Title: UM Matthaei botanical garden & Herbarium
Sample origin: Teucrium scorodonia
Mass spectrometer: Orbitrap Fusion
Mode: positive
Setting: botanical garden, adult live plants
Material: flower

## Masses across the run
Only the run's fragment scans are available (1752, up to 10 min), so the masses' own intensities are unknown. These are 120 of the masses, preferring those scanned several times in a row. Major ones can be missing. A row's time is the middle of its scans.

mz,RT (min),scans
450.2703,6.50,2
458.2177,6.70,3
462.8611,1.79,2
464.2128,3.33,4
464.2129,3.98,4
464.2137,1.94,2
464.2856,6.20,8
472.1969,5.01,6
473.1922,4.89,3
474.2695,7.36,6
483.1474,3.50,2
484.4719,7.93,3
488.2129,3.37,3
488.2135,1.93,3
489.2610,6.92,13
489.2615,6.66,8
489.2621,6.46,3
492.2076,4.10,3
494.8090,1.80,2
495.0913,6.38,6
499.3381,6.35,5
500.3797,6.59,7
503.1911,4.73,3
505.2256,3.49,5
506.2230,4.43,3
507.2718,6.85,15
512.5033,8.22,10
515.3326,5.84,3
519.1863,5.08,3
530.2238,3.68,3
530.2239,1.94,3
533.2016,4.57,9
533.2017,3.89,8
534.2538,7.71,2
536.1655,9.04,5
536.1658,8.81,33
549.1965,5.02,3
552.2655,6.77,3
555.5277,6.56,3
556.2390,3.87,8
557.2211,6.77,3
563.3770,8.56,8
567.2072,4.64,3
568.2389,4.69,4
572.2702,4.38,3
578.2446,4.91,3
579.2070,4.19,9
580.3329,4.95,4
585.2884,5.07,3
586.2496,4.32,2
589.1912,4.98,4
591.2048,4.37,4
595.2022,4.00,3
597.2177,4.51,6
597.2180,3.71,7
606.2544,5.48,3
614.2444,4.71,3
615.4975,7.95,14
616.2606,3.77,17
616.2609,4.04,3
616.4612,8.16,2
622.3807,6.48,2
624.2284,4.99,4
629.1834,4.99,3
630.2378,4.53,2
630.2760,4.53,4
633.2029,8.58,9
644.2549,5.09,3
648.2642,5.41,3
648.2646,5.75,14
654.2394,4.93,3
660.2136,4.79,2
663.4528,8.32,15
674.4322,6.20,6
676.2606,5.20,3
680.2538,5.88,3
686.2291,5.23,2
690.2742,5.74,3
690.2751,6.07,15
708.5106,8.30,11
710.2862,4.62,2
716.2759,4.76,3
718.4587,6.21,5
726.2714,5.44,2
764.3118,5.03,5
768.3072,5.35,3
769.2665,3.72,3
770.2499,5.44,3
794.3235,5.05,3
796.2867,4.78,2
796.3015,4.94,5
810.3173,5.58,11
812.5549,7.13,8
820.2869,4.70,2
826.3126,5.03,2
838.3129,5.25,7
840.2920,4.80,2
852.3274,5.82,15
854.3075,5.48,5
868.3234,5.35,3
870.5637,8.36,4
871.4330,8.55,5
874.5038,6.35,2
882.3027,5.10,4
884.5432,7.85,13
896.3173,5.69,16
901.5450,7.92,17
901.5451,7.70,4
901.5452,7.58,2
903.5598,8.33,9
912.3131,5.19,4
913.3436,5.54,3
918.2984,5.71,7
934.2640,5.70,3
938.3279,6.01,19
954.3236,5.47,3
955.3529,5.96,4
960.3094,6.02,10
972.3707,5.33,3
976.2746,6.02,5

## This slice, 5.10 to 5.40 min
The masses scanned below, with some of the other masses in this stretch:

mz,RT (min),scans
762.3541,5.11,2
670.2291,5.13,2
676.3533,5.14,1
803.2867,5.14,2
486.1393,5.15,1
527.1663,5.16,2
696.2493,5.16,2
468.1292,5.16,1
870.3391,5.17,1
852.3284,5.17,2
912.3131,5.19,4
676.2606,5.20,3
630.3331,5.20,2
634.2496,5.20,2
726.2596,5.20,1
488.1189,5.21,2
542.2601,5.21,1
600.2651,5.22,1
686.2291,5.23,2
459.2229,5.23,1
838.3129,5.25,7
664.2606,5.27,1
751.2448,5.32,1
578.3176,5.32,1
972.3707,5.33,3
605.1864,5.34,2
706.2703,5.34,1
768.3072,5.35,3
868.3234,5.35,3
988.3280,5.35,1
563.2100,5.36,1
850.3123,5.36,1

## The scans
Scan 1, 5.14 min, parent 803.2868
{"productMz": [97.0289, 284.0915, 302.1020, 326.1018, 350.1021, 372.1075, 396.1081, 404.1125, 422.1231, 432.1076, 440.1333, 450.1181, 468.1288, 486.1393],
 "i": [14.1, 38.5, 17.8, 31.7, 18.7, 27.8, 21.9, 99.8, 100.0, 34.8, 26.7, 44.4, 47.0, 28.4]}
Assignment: By mass alone: 97.0289 C5H5O2+. No formula scored well. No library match.

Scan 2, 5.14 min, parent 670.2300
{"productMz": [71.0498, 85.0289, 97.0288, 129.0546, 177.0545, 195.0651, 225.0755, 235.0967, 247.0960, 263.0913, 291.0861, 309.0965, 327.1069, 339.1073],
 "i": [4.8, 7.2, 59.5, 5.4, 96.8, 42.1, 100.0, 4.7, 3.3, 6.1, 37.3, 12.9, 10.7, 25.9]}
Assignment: Ion formula probably C30H40NO16+. (p = 0.51).
Peak formulas, by exact mass: 339.1073 C16H19O8+; 327.1069 C15H19O8+; 309.0965 C15H17O7+; 291.0861 C15H15O6+; 263.0913 C14H15O5+; 235.0967 C13H15O4+; 225.0755 C11H13O5+; 195.0651 C10H11O4+; 177.0545 C10H9O3+; 129.0546 C6H9O3+; 97.0288 C5H5O2+; 85.0289 C4H5O2+; 71.0498 C4H7O+

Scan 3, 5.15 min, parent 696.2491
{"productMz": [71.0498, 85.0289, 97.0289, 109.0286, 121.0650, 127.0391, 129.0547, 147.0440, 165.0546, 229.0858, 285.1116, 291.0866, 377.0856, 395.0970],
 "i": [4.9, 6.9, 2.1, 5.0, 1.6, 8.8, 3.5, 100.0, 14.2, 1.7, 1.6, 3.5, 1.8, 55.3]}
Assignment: Likely formula C32H38O16 ([M+NH4]+, ion C32H42NO16+). (p = 0.99). Class: Cinnamic acids and derivatives.
Peak formulas, by exact mass: 395.0970 C18H19O10+; 165.0546 C9H9O3+; 147.0440 C9H7O2+; 127.0391 C6H7O3+; 109.0286 C6H5O2+; 85.0289 C4H5O2+; 71.0498 C4H7O+

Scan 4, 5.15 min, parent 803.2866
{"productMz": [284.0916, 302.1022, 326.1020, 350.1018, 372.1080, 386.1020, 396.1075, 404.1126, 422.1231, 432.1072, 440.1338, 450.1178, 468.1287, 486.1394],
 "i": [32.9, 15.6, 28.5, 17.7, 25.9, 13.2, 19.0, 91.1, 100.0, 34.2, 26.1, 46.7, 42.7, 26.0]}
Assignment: No formula scored well. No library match.

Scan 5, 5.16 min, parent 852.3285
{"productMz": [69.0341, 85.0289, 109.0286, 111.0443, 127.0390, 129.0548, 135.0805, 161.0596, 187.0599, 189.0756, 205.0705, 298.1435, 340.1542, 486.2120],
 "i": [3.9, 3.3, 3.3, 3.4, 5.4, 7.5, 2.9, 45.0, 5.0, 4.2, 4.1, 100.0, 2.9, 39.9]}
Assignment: Likely formula C40H53NO19 ([M+H]+, ion C40H54NO19+). (p = 0.99). Class: Organooxygen compounds.
Peak formulas, by exact mass: 486.2120 C26H32NO8+; 298.1435 C18H20NO3+; 205.0705 C8H13O6+; 189.0756 C8H13O5+; 187.0599 C8H11O5+; 161.0596 C10H9O2+; 129.0548 C6H9O3+; 127.0390 C6H7O3+

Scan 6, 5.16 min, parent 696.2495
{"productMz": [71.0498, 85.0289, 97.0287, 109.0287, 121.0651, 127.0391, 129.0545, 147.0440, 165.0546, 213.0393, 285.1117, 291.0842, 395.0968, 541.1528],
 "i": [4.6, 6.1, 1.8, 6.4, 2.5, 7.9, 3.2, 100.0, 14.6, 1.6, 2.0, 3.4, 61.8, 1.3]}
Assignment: Likely formula C32H38O16 ([M+NH4]+, ion C32H42NO16+). (p = 0.99). Class: Cinnamic acids and derivatives.
Peak formulas, by exact mass: 395.0968 C18H19O10+; 165.0546 C9H9O3+; 147.0440 C9H7O2+; 127.0391 C6H7O3+; 109.0287 C6H5O2+; 85.0289 C4H5O2+; 71.0498 C4H7O+

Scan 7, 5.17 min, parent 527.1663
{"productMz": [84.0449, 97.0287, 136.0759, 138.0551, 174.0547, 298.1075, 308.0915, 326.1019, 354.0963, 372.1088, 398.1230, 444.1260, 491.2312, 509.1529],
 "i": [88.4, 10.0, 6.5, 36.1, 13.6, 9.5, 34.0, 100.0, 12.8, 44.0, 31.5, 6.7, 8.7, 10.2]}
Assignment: Ion formula C26H27N2O10+; adduct and structure open. This ion alone may not settle the call. (p = 0.93).
Peak formulas, by exact mass: 398.1230 C21H20NO7+; 372.1088 C19H18NO7+; 354.0963 C19H16NO6+; 326.1019 C18H16NO5+; 308.0915 C18H14NO4+; 298.1075 C17H16NO4+; 174.0547 C10H8NO2+; 138.0551 C7H8NO2+; 136.0759 C8H10NO+; 97.0287 C5H5O2+; 84.0449 C4H6NO+

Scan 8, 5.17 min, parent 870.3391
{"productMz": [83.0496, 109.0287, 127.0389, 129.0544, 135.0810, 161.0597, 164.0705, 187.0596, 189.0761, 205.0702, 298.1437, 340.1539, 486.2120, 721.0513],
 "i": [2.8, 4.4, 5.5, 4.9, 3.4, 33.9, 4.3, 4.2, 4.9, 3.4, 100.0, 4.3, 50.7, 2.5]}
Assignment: Ion formula probably C40H56NO20+. This ion alone may not settle the call. (p = 0.68).
Peak formulas, by exact mass: 486.2120 C26H32NO8+; 340.1539 C20H22NO4+; 298.1437 C18H20NO3+; 189.0761 C8H13O5+; 187.0596 C8H11O5+; 164.0705 C9H10NO2+; 161.0597 C10H9O2+; 129.0544 C6H9O3+; 127.0389 C6H7O3+; 109.0287 C6H5O2+

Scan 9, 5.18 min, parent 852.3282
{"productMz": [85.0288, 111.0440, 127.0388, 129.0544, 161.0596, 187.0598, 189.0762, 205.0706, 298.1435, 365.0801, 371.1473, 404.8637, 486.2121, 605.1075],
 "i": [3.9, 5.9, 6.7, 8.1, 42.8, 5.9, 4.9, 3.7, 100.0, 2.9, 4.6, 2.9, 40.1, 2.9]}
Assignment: Likely formula C40H53NO19 ([M+H]+, ion C40H54NO19+). (p = 0.98). Class: Organooxygen compounds.
Peak formulas, by exact mass: 486.2121 C26H32NO8+; 298.1435 C18H20NO3+; 189.0762 C8H13O5+; 187.0598 C8H11O5+; 161.0596 C10H9O2+; 129.0544 C6H9O3+; 127.0388 C6H7O3+; 111.0440 C6H7O2+

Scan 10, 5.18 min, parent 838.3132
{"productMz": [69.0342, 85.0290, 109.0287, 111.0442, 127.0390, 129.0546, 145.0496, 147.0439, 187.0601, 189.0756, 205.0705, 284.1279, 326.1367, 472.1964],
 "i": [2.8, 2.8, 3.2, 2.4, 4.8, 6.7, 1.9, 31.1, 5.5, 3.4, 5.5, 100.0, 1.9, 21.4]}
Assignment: Likely formula C39H51NO19 ([M+H]+, ion C39H52NO19+). (p = 0.98). Class: Organooxygen compounds.
Peak formulas, by exact mass: 472.1964 C25H30NO8+; 284.1279 C17H18NO3+; 205.0705 C8H13O6+; 187.0601 C8H11O5+; 147.0439 C9H7O2+; 129.0546 C6H9O3+; 127.0390 C6H7O3+

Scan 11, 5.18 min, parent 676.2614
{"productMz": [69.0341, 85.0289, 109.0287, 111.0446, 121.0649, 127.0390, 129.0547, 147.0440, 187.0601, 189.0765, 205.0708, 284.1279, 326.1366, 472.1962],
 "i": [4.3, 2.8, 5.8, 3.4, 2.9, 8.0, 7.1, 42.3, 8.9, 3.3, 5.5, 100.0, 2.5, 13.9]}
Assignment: Likely formula C33H41NO14 ([M+H]+, ion C33H42NO14+). (p = 0.98).
Peak formulas, by exact mass: 472.1962 C25H30NO8+; 284.1279 C17H18NO3+; 205.0708 C8H13O6+; 187.0601 C8H11O5+; 147.0440 C9H7O2+; 129.0547 C6H9O3+; 127.0390 C6H7O3+; 109.0287 C6H5O2+; 69.0341 C4H5O+

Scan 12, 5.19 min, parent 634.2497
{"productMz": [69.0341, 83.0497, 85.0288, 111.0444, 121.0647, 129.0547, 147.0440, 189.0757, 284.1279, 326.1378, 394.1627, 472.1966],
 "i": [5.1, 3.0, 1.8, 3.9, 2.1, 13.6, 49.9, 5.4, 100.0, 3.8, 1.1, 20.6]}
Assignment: Likely formula C31H39NO13 ([M+H]+, ion C31H40NO13+). (p = 0.99). Class: Organooxygen compounds.
Peak formulas, by exact mass: 472.1966 C25H30NO8+; 284.1279 C17H18NO3+; 189.0757 C8H13O5+; 147.0440 C9H7O2+; 129.0547 C6H9O3+; 69.0341 C4H5O+

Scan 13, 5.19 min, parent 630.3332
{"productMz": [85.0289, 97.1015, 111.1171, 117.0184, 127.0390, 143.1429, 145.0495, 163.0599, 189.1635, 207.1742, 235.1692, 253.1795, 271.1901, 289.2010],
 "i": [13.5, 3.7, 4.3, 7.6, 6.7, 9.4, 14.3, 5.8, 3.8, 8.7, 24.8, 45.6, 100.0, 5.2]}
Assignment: Likely formula C27H48O15 ([M+NH4]+, ion C27H52NO15+). (p = 0.99).
Peak formulas, by exact mass: 289.2010 C15H29O5+; 271.1901 C15H27O4+; 253.1795 C15H25O3+; 235.1692 C15H23O2+; 207.1742 C14H23O+; 163.0599 C6H11O5+; 145.0495 C6H9O4+; 143.1429 C9H19O+; 127.0390 C6H7O3+; 117.0184 C4H5O4+; 111.1171 C8H15+; 85.0289 C4H5O2+

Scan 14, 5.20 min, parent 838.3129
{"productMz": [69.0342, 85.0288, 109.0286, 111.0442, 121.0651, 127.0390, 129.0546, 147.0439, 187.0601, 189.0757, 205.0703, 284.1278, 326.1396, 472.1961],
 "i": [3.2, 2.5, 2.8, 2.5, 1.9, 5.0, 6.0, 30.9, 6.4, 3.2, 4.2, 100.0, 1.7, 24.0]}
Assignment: Likely formula C39H51NO19 ([M+H]+, ion C39H52NO19+). (p = 0.98). Class: Organooxygen compounds.
Peak formulas, by exact mass: 472.1961 C25H30NO8+; 284.1278 C17H18NO3+; 205.0703 C8H13O6+; 187.0601 C8H11O5+; 147.0439 C9H7O2+; 129.0546 C6H9O3+; 127.0390 C6H7O3+

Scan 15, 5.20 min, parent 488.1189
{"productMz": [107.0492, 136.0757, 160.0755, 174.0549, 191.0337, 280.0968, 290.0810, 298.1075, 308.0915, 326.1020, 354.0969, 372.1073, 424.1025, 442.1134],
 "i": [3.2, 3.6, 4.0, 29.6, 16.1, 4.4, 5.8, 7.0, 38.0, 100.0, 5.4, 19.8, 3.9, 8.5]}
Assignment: Likely formula C23H21NO11 ([M+H]+, ion C23H22NO11+). (p = 0.93). Class: Carboxylic acids and derivatives.
Peak formulas, by exact mass: 442.1134 C22H20NO9+ loss of CH2O2; 372.1073 C19H18NO7+; 354.0969 C19H16NO6+; 326.1020 C18H16NO5+; 308.0915 C18H14NO4+; 298.1075 C17H16NO4+; 290.0810 C18H12NO3+; 280.0968 C17H14NO3+; 191.0337 C10H7O4+; 174.0549 C10H8NO2+; 160.0755 C10H10NO+

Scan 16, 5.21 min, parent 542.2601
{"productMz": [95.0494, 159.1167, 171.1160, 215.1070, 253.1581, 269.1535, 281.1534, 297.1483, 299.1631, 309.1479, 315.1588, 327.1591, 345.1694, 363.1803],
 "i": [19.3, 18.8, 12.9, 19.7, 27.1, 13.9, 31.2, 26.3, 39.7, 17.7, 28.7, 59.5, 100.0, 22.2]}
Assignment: Likely formula C26H36O11 ([M+NH4]+, ion C26H40NO11+). (p = 0.97).
Peak formulas, by exact mass: 363.1803 C20H27O6+; 345.1694 C20H25O5+; 315.1588 C19H23O4+; 299.1631 C19H23O3+; 297.1483 C19H21O3+; 281.1534 C19H21O2+; 269.1535 C18H21O2+; 253.1581 C18H21O+; 215.1070 C14H15O2+; 159.1167 C12H15+; 95.0494 C6H7O+

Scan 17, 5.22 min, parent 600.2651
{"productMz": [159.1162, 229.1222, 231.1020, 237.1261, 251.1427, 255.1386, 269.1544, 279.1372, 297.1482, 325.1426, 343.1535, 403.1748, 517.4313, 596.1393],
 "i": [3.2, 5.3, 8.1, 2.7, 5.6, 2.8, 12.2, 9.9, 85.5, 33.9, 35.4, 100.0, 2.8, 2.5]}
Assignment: Likely formula C28H38O13 ([M+NH4]+, ion C28H42NO13+). (p = 0.96).
Peak formulas, by exact mass: 403.1748 C22H27O7+; 343.1535 C20H23O5+; 325.1426 C20H21O4+; 297.1482 C19H21O3+; 279.1372 C19H19O2+; 269.1544 C18H21O2+; 251.1427 C18H19O+; 231.1020 C14H15O3+; 229.1222 C15H17O2+

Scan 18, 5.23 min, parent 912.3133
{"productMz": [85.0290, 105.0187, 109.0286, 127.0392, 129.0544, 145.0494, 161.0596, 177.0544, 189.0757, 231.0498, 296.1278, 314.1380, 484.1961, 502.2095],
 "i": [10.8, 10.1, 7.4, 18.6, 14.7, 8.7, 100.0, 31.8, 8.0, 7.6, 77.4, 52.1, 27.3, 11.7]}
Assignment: By mass alone: 127.0392 C6H7O3+, 109.0286 C6H5O2+, 105.0187 C3H5O4+, 85.0290 C4H5O2+. No formula scored well. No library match.

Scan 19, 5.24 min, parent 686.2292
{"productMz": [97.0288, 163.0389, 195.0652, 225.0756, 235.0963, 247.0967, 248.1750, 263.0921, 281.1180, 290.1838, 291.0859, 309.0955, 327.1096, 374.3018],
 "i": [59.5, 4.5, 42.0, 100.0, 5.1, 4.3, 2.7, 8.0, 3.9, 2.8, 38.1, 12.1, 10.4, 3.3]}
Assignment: Likely formula C30H36O17 ([M+NH4]+, ion C30H40NO17+). (p = 0.90). Class: Tannins.
Peak formulas, by exact mass: 327.1096 C18H17NO5+•; 291.0859 C15H15O6+; 263.0921 C14H15O5+; 247.0967 C14H15O4+; 235.0963 C13H15O4+; 225.0756 C11H13O5+; 195.0652 C10H11O4+; 163.0389 C9H7O3+; 97.0288 C5H5O2+

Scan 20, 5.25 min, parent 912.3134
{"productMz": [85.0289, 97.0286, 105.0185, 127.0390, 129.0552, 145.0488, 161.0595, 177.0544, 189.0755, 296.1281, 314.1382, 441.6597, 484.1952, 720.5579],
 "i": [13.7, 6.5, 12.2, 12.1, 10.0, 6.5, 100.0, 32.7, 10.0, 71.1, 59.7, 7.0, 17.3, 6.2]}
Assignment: By mass alone: 129.0552 C6H9O3+, 105.0185 C3H5O4+, 97.0286 C5H5O2+, 85.0289 C4H5O2+. No formula scored well. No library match.

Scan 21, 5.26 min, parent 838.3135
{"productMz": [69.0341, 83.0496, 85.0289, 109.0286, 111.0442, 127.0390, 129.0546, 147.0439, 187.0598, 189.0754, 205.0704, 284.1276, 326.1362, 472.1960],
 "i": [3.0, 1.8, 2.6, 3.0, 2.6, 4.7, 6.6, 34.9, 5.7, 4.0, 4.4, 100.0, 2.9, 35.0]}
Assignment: Likely formula C39H51NO19 ([M+H]+, ion C39H52NO19+). (p = 0.98). Class: Organooxygen compounds.
Peak formulas, by exact mass: 472.1960 C25H30NO8+; 284.1276 C17H18NO3+; 205.0704 C8H13O6+; 189.0754 C8H13O5+; 187.0598 C8H11O5+; 147.0439 C9H7O2+; 129.0546 C6H9O3+; 127.0390 C6H7O3+

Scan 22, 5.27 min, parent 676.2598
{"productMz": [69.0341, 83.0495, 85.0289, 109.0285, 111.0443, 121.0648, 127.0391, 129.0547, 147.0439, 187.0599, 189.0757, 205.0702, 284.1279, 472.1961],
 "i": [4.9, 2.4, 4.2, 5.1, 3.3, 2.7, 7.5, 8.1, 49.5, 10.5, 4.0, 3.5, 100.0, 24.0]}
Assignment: Likely formula C33H41NO14 ([M+H]+, ion C33H42NO14+). (p = 0.98).
Peak formulas, by exact mass: 472.1961 C25H30NO8+; 284.1279 C17H18NO3+; 187.0599 C8H11O5+; 147.0439 C9H7O2+; 129.0547 C6H9O3+; 127.0391 C6H7O3+; 109.0285 C6H5O2+; 85.0289 C4H5O2+; 69.0341 C4H5O+

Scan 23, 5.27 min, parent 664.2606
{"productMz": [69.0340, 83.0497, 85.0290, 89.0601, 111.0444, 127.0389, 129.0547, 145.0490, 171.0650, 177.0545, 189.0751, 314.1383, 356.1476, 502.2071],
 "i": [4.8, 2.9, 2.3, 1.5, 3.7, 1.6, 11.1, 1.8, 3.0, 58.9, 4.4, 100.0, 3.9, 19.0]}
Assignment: Ion formula probably C32H42NO14+. (p = 0.84).
Peak formulas, by exact mass: 502.2071 C26H32NO9+; 314.1383 C18H20NO4+; 189.0751 C8H13O5+; 177.0545 C10H9O3+; 129.0547 C6H9O3+; 69.0340 C4H5O+

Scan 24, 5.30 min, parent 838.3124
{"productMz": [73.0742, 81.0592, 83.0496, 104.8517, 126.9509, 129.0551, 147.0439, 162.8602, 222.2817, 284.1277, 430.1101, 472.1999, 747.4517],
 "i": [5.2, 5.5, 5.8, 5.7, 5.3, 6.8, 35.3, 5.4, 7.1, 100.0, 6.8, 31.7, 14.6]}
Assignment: By mass alone: 129.0551 C6H9O3+, 83.0496 C5H7O+. No formula scored well. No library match.

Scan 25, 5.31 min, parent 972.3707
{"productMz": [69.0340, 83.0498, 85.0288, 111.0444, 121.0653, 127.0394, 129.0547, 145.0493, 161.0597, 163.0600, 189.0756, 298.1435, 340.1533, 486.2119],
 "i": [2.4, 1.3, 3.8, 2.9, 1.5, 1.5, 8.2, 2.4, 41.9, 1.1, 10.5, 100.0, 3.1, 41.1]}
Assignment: Ion formula C44H62NO23+; adduct and structure open. (p = 0.98). Class: Organooxygen compounds.
Peak formulas, by exact mass: 486.2119 C26H32NO8+; 298.1435 C18H20NO3+; 189.0756 C8H13O5+; 161.0597 C10H9O2+; 129.0547 C6H9O3+

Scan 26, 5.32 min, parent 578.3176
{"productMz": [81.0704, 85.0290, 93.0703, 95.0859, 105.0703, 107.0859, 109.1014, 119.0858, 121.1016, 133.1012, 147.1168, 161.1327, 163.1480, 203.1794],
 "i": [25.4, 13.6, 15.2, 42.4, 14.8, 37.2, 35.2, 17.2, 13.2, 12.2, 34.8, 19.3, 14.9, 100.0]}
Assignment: Likely formula C27H44O12 ([M+NH4]+, ion C27H48NO12+). (p = 0.94).
Peak formulas, by exact mass: 203.1794 C15H23+; 163.1480 C12H19+; 161.1327 C12H17+; 147.1168 C11H15+; 133.1012 C10H13+; 121.1016 C9H13+; 119.0858 C9H11+; 109.1014 C8H13+; 107.0859 C8H11+; 105.0703 C8H9+; 95.0859 C7H11+; 93.0703 C7H9+; 85.0290 C4H5O2+; 81.0704 C6H9+

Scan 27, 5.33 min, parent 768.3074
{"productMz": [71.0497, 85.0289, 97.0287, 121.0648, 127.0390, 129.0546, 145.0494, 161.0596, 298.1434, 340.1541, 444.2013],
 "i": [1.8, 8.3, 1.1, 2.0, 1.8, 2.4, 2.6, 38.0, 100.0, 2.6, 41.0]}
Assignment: Likely formula C36H49NO17 ([M+H]+, ion C36H50NO17+). (p = 0.99). Class: Organooxygen compounds.
Peak formulas, by exact mass: 444.2013 C24H30NO7+; 298.1434 C18H20NO3+; 161.0596 C10H9O2+; 85.0289 C4H5O2+

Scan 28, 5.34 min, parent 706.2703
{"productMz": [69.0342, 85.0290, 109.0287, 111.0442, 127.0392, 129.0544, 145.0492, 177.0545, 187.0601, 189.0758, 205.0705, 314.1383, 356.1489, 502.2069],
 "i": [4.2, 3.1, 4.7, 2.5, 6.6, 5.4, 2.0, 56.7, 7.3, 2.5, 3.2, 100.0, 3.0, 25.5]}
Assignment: Likely formula C34H43NO15 ([M+H]+, ion C34H44NO15+). (p = 0.99).
Peak formulas, by exact mass: 502.2069 C26H32NO9+; 314.1383 C18H20NO4+; 187.0601 C8H11O5+; 177.0545 C10H9O3+; 129.0544 C6H9O3+; 127.0392 C6H7O3+; 109.0287 C6H5O2+; 69.0342 C4H5O+

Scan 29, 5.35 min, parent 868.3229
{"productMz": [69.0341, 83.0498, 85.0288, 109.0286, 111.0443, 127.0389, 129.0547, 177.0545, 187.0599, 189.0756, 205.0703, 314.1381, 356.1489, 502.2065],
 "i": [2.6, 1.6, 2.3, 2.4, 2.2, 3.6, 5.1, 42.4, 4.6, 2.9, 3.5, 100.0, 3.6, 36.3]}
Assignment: Likely formula C40H53NO20 ([M+H]+, ion C40H54NO20+). (p = 0.86).
Peak formulas, by exact mass: 502.2065 C26H32NO9+; 314.1381 C18H20NO4+; 187.0599 C8H11O5+; 177.0545 C10H9O3+; 129.0547 C6H9O3+

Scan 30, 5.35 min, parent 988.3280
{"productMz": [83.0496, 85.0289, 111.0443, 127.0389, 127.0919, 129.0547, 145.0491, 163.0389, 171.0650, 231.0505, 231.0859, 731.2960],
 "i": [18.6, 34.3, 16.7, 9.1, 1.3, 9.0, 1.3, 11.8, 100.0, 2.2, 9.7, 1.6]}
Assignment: By mass alone: 129.0547 C6H9O3+, 111.0443 C6H7O2+, 85.0289 C4H5O2+, 83.0496 C5H7O+. No formula scored well. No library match.

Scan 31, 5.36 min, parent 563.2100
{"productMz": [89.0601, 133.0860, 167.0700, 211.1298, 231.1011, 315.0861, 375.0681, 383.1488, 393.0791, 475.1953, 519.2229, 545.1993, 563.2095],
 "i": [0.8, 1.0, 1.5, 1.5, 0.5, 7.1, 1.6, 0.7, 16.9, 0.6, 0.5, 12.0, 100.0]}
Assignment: Likely formula C26H36O12 ([M+Na]+, ion C26H36NaO12+). (p = 0.72).
Peak formulas, by exact mass: 563.2095 precursor; 545.1993 C26H34NaO11+ loss of H2O; 393.0791 C16H18NaO10+; 375.0681 C16H16NaO9+; 315.0861 C17H15O6+; 211.1298 C10H20NaO3+; 167.0700 C9H11O3+; 133.0860 C6H13O3+; 89.0601 C4H9O2+

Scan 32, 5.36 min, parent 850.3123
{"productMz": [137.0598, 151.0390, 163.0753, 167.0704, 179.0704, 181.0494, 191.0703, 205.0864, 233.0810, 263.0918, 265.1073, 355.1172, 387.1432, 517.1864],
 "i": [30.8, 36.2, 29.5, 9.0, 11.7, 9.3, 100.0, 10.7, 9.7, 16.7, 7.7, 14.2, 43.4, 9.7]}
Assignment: Likely formula C40H48O19 ([M+NH4]+, ion C40H52NO19+). (p = 0.93).
Peak formulas, by exact mass: 517.1864 C30H29O8+; 387.1432 C21H23O7+; 355.1172 C20H19O6+; 265.1073 C14H17O5+; 263.0918 C14H15O5+; 233.0810 C13H13O4+; 205.0864 C12H13O3+; 191.0703 C11H11O3+; 181.0494 C9H9O4+; 179.0704 C10H11O3+; 167.0704 C9H11O3+; 163.0753 C10H11O2+; 151.0390 C8H7O3+; 137.0598 C8H9O2+

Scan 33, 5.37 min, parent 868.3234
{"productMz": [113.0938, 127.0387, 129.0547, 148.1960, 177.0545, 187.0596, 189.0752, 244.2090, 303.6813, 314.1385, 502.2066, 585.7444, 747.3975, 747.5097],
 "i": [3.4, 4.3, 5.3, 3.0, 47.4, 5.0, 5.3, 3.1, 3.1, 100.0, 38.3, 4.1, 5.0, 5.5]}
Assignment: Likely formula C40H53NO20 ([M+H]+, ion C40H54NO20+). (p = 0.85).
Peak formulas, by exact mass: 502.2066 C26H32NO9+; 314.1385 C18H20NO4+; 189.0752 C8H13O5+; 187.0596 C8H11O5+; 177.0545 C10H9O3+; 129.0547 C6H9O3+; 127.0387 C6H7O3+

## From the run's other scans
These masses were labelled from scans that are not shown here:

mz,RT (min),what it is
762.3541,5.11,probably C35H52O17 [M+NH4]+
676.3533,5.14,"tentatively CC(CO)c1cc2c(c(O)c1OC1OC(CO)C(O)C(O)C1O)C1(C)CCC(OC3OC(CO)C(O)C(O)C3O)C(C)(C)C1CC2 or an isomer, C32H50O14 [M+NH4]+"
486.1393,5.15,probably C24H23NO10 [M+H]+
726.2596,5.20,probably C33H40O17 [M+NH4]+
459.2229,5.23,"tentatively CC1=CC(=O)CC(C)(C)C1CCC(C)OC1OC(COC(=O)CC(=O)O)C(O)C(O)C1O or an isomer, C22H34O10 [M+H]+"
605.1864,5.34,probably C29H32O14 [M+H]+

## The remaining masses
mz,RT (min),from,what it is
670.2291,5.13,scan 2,tentatively C30H40NO16+
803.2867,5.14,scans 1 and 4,unlabelled
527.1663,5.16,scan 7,probably C26H27N2O10+
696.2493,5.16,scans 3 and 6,probably C32H38O16 [M+NH4]+
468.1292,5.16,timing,probably [M+H-H2O]+ of the molecule that gives 486.1393 (C24H23NO10)
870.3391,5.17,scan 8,tentatively C40H56NO20+
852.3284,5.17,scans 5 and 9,probably C40H53NO19 [M+H]+
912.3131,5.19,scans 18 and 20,unlabelled
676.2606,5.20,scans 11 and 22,probably C33H41NO14 [M+H]+
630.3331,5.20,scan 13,probably C27H48O15 [M+NH4]+
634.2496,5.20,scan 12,probably C31H39NO13 [M+H]+
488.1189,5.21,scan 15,probably C23H21NO11 [M+H]+
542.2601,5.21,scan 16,probably C26H36O11 [M+NH4]+
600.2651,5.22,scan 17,probably C28H38O13 [M+NH4]+
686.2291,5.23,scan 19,probably C30H36O17 [M+NH4]+
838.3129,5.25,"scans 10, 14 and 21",probably C39H51NO19 [M+H]+
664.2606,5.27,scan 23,tentatively C32H42NO14+
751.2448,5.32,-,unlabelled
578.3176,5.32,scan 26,probably C27H44O12 [M+NH4]+
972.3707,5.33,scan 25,C44H62NO23+
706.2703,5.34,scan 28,probably C34H43NO15 [M+H]+
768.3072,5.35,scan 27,probably C36H49NO17 [M+H]+
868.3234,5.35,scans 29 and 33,probably C40H53NO20 [M+H]+
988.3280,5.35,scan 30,unlabelled
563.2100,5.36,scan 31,probably C26H36O12 [M+Na]+
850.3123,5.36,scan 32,probably C40H48O19 [M+NH4]+

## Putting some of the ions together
- At 5.15 min, 2 masses probably come from one molecule, C24H23NO10: 486.1393 [M+H]+ and 468.1292 [M+H-H2O]+.